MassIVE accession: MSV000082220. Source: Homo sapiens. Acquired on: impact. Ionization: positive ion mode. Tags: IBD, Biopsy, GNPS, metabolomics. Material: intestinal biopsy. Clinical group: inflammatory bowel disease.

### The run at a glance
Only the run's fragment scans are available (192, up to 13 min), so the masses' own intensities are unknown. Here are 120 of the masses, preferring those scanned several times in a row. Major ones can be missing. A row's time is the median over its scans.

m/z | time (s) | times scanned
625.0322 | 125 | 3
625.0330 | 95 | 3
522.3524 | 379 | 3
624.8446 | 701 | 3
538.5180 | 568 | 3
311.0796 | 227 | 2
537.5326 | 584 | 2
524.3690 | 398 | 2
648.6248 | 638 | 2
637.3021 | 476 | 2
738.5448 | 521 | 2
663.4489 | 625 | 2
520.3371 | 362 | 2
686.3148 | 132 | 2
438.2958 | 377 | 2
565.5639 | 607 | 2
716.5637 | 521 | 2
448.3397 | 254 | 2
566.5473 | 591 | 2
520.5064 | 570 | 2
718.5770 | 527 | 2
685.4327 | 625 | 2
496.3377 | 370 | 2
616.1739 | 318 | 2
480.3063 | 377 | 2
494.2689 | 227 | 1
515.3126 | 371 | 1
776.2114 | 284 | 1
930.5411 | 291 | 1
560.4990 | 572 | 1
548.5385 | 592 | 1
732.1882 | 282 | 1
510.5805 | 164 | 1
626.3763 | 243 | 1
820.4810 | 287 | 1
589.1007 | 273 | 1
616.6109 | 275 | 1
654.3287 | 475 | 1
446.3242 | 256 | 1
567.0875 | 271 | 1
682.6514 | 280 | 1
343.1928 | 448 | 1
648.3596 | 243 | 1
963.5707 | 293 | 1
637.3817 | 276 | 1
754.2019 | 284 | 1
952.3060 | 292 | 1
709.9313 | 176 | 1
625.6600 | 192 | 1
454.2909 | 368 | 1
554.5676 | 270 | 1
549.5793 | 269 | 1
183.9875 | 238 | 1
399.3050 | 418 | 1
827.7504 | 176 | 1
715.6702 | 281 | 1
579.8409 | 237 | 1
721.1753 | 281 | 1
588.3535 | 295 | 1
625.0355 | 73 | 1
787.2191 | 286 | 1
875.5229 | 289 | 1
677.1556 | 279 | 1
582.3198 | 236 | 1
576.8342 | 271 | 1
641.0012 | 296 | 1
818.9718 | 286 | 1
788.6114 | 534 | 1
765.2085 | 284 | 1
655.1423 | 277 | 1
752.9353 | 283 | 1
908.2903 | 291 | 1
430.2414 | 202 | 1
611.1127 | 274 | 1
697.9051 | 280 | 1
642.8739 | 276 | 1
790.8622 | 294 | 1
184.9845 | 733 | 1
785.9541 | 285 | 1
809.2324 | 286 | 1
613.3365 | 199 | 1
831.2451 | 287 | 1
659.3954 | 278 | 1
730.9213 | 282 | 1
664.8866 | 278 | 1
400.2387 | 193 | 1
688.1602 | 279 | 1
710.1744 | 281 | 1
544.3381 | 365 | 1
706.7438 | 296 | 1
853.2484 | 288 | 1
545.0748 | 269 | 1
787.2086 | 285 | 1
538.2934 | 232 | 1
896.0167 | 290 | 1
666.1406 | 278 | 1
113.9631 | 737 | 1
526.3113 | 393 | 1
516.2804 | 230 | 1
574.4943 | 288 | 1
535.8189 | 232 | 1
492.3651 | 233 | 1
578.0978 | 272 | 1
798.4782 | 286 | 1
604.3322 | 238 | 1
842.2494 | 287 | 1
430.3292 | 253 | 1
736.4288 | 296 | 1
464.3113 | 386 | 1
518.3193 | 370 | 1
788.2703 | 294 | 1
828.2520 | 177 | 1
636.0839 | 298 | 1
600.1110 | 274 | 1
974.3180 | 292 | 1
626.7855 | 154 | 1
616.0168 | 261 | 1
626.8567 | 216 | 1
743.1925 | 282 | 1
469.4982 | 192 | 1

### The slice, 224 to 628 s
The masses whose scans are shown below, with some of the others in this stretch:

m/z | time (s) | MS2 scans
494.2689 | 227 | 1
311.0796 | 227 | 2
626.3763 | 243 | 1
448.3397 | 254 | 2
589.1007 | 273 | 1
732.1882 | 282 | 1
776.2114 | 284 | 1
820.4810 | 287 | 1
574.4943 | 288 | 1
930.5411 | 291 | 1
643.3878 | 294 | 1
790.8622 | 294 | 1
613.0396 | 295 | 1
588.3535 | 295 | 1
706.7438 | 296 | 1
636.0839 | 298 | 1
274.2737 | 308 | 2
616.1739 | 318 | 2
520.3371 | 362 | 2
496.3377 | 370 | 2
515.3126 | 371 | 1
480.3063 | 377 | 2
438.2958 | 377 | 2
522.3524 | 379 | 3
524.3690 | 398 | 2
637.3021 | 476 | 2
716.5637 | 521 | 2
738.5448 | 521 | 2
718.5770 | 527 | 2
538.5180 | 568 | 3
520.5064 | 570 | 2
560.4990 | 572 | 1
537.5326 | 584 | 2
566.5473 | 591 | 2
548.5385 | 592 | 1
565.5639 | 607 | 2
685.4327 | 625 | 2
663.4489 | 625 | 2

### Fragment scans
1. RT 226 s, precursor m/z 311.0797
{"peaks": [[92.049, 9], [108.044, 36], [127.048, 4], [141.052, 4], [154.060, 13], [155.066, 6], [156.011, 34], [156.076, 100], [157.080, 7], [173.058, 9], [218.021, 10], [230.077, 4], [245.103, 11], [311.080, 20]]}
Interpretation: [M+H]+ of C12H14N4O4S, probably Sulfadimethoxine, COc1cc(NS(=O)(=O)c2ccc(N)cc2)nc(OC)n1. Confidence 0.79. Likely class: Benzene and substituted derivatives.
Peak formulas, by exact mass:
- 311.080 C12H15N4O4S+ precursor
- 245.103 C12H13N4O2+ loss of H2O2S
- 218.021 C6H8N3O4S+ (*S(=O)(=O)Nc1cc(OC)nc(OC)n1)
- 156.076 C6H10N3O2+ (*Nc1cc(OC)nc(OC)n1)
- 156.011 C6H6NO2S+ (*S(=O)(=O)c1ccc(N)cc1)
- 154.060 C6H8N3O2+ (*Nc1cc(OC)nc(OC)n1)
- 108.044 C6H6NO+
- 92.049 C6H6N+ (*c1ccc(N)cc1)
Candidates for C12H14N4O4S [M+H]+, with the chance of each:
- 0.79 Sulfadimethoxine, COc1cc(NS(=O)(=O)c2ccc(N)cc2)nc(OC)n1
- 0.09 sulphamoprine, COc1cc(OC)nc(NS(=O)(=O)c2ccc(N)cc2)n1
- 0.05 Sulfadoxine, COc1ncnc(NS(=O)(=O)c2ccc(N)cc2)c1OC
- 0.07 none of these

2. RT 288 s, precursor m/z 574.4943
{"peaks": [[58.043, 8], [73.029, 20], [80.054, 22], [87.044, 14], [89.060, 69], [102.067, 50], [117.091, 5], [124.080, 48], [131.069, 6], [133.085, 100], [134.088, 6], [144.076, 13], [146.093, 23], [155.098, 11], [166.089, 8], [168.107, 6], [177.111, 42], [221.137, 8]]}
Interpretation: Small ions: 89.060 C4H9O2+, 87.044 C4H7O2+, 73.029 C3H5O2+. Often a marker: 89.060 (polyethylene glycol unit); isomers are possible.

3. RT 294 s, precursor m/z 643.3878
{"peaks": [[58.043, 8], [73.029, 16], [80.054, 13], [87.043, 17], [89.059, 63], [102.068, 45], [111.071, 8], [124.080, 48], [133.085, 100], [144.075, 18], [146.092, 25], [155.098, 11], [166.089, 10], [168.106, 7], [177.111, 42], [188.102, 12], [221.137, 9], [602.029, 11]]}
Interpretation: Ion formula probably C30H59O14+. Confidence 0.76.
Peak formulas, by exact mass:
- 133.085 C6H13O3+
- 89.059 C4H9O2+
- 87.043 C4H7O2+
- 73.029 C3H5O2+

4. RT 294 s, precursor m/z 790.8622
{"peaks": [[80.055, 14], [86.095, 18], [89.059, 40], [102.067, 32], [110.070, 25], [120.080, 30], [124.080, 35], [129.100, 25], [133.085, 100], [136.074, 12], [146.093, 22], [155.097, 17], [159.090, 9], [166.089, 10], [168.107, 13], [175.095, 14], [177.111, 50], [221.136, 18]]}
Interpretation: Small ions: 159.090 C10H11N2+, 133.085 C6H13O3+, 120.080 C8H10N+, 110.070 C5H8N3+, 89.059 C4H9O2+, 86.095 C5H12N+. Often a marker: 133.085 (polyethylene glycol unit), 120.080 (phenylalanine immonium), 110.070 (histidine immonium); isomers are possible.

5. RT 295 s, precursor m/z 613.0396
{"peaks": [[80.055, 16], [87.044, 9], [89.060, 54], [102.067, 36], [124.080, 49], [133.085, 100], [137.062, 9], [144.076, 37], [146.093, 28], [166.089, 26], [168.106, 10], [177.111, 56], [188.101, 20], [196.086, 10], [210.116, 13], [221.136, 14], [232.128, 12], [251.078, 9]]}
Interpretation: Small ions: 89.060 C4H9O2+, 87.044 C4H7O2+. Often a marker: 89.060 (polyethylene glycol unit); isomers are possible.

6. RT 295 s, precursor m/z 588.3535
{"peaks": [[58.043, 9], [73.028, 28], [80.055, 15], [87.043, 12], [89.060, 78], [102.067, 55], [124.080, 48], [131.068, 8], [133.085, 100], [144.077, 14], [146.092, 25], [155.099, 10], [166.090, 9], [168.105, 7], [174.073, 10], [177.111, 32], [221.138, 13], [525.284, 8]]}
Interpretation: Ion formula probably C26H54NO13+. This ion alone may not settle the call. Confidence 0.55.
Peak formulas, by exact mass:
- 133.085 C6H13O3+
- 89.060 C4H9O2+
- 87.043 C4H7O2+
- 73.028 C3H5O2+

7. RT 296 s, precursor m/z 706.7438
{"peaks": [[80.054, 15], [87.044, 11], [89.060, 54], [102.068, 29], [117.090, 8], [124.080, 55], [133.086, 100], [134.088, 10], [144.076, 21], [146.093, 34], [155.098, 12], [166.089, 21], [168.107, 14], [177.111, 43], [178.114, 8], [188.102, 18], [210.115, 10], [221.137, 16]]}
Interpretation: Small ions: 133.086 C6H13O3+, 117.090 C6H13O2+, 89.060 C4H9O2+, 87.044 C4H7O2+. Often a marker: 133.086 (polyethylene glycol unit), 89.060 (polyethylene glycol unit); isomers are possible.

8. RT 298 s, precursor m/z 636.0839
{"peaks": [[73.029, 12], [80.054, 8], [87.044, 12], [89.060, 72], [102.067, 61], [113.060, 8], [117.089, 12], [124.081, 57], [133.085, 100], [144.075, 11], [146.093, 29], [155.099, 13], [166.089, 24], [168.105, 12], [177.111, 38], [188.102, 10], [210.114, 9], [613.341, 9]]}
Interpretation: Small ions: 89.060 C4H9O2+, 87.044 C4H7O2+, 73.029 C3H5O2+. Often a marker: 89.060 (polyethylene glycol unit); isomers are possible.

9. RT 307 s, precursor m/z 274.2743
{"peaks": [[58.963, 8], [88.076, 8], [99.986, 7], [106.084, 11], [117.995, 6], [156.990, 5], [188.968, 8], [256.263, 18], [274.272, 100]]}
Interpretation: Ion formula probably C16H36NO2+. This scan alone may not settle the call.

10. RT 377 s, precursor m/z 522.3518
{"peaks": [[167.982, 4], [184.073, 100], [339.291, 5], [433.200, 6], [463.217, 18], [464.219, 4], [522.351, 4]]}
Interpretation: Ion formula probably C26H53NO7P+. Confidence 0.84.
Peak formulas, by exact mass:
- 522.351 C26H53NO7P+ precursor
- 184.073 C5H15NO4P+

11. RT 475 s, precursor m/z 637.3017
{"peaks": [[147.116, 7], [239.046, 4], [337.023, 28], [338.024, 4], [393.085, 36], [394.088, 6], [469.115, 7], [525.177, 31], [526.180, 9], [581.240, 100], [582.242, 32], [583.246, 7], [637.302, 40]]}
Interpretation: Ion formula probably C33H51O8P2+. Confidence 0.58.
Peak formulas, by exact mass:
- 637.302 C33H51O8P2+ precursor
- 581.240 C29H43O8P2+ loss of C4H8
- 525.177 C25H35O8P2+ loss of C8H16
- 469.115 C21H27O8P2+ loss of C12H24
- 393.085 C15H23O8P2+
- 337.023 C11H15O8P2+
- 239.046 C11H12O4P+
- 147.116 C11H15+
Candidates for C33H50O8P2 [M+H]+, with the chance of each:
- 0.47 CC(C)(C)c1ccc(OP2(=O)OCC3(CO2)COP(=O)(Oc2ccc(C(C)(C)C)cc2C(C)(C)C)OC3)c(C(C)(C)C)c1
- 0.53 none of these

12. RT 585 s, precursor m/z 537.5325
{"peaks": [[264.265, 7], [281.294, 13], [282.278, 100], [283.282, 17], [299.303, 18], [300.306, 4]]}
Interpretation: [M+H]+ of C34H68N2O2; a weak lead is N-[2-(hexadecanoylamino)ethyl]hexadecanamide, CCCCCCCCCCCCCCCC(=O)NCCNC(=O)CCCCCCCCCCCCCCC or something close to it. Confidence 0.68. Likely class: Fatty Acyls.
Peak formulas, by exact mass:
- 299.303 C18H39N2O+
- 282.278 C18H36NO+
- 281.294 C18H37N2+

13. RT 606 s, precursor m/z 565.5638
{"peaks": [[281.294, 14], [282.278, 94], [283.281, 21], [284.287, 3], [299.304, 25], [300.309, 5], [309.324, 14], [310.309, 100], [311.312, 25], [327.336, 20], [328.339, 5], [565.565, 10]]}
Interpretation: [M+H]+ of C36H72N2O2; probably N-[2-(hexadecanoylamino)ethyl]octadecanamide, CCCCCCCCCCCCCCCCCC(=O)NCCNC(=O)CCCCCCCCCCCCCCC or a near isomer. Confidence 0.73. Likely class: Fatty Acyls.
Peak formulas, by exact mass:
- 565.565 C36H73N2O2+ precursor
- 327.336 C20H43N2O+
- 310.309 C20H40NO+
- 309.324 C20H41N2+
- 299.304 C18H39N2O+
- 282.278 C18H36NO+
- 281.294 C18H37N2+

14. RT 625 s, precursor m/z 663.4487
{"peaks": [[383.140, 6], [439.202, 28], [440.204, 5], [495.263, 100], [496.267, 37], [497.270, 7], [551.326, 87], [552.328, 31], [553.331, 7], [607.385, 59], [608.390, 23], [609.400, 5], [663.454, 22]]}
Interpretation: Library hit: Tris(2,4-di-tert-butylphenyl)phosphate; C42H63O4P; [M+H]+; CC(C)(C)c1ccc(OP(=O)(Oc2ccc(C(C)(C)C)cc2C(C)(C)C)Oc2ccc(C(C)(C)C)cc2C(C)(C)C)c(C(C)(C)C)c1. Class: Organic acids and derivatives > Organic phosphoric acids and derivatives.
Peak formulas, by exact mass:
- 663.454 C42H64O4P+ precursor
- 551.326 C34H48O4P+ loss of C8H16
- 495.263 C30H40O4P+ loss of C12H24
- 439.202 C26H32O4P+
- 383.140 C22H24O4P+

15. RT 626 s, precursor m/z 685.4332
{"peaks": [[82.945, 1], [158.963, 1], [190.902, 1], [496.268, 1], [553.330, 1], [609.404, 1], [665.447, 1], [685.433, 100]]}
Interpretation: Elutes with scan 14, and together they fit one molecule, C42H63O4P, as [M+H]+ there and [M+Na]+ here. The ion is then C42H63NaO4P+.

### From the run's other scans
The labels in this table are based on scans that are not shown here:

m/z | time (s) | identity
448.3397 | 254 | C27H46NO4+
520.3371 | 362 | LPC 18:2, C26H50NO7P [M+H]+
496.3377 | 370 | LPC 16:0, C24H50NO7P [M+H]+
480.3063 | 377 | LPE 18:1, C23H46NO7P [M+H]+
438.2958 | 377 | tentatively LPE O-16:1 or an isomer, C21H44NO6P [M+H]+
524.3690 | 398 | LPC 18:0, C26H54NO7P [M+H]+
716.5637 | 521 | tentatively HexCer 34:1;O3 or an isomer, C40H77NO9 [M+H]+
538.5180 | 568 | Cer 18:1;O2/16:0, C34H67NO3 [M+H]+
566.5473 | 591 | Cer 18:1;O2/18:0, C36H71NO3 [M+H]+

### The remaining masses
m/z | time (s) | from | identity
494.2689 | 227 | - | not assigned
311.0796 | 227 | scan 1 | likely Sulfadimethoxine, C12H14N4O4S [M+H]+, often an added standard
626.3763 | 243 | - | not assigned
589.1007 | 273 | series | probably an ethoxylated polymer, in a series 44.026 Da apart in neutral mass
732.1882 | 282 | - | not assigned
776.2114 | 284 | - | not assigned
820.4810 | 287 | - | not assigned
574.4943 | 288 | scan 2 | not assigned
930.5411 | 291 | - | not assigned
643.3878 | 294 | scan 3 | tentatively C30H59O14+
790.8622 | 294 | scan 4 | not assigned
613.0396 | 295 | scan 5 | not assigned
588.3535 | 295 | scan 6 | tentatively C26H54NO13+
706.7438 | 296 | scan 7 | not assigned
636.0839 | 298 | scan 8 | not assigned
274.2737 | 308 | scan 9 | tentatively C16H36NO2+
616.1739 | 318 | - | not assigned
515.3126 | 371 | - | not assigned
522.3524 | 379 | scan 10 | tentatively C26H53NO7P+
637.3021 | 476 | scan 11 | tentatively C33H51O8P2+
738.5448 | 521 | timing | probably [M+Na]+ of the molecule that gives 716.5637 (tentatively HexCer 34:1;O3 or an isomer)
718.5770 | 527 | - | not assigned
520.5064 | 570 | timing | probably [M+H-H2O]+ of the molecule that gives 538.5180 (Cer 18:1;O2/16:0)
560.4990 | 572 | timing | probably [M+Na]+ of the molecule that gives 538.5180 (Cer 18:1;O2/16:0)
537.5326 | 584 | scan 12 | tentatively N-[2-(hexadecanoylamino)ethyl]hexadecanamide or an isomer, C34H68N2O2 [M+H]+, usually a lab contaminant
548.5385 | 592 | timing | probably [M+H-H2O]+ of the molecule that gives 566.5473 (Cer 18:1;O2/18:0)
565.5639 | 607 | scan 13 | likely N-[2-(hexadecanoylamino)ethyl]octadecanamide or an isomer, C36H72N2O2 [M+H]+, usually a lab contaminant
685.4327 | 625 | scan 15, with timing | probably [M+Na]+ of the molecule that gives 663.4489 (putatively Tris(2,4-di-tert-butylphenyl)phosphate), usually a lab contaminant
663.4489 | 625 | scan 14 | putatively Tris(2,4-di-tert-butylphenyl)phosphate, C42H63O4P [M+H]+, usually a lab contaminant

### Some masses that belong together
- At 521 s, 2 masses probably come from one molecule, tentatively HexCer 34:1;O3 or an isomer (C40H77NO9): 716.5637 [M+H]+ and 738.5448 [M+Na]+.
- At 568 s, 3 masses probably come from one molecule, Cer 18:1;O2/16:0 (C34H67NO3): 538.5180 [M+H]+, 560.4990 [M+Na]+ and 520.5064 [M+H-H2O]+.
- At 591 s, 2 masses probably come from one molecule, Cer 18:1;O2/18:0 (C36H71NO3): 566.5473 [M+H]+ and 548.5385 [M+H-H2O]+.
- At 625 s, 2 masses probably come from one molecule, putatively Tris(2,4-di-tert-butylphenyl)phosphate (C42H63O4P), usually a lab contaminant: 663.4489 [M+H]+ and 685.4327 [M+Na]+.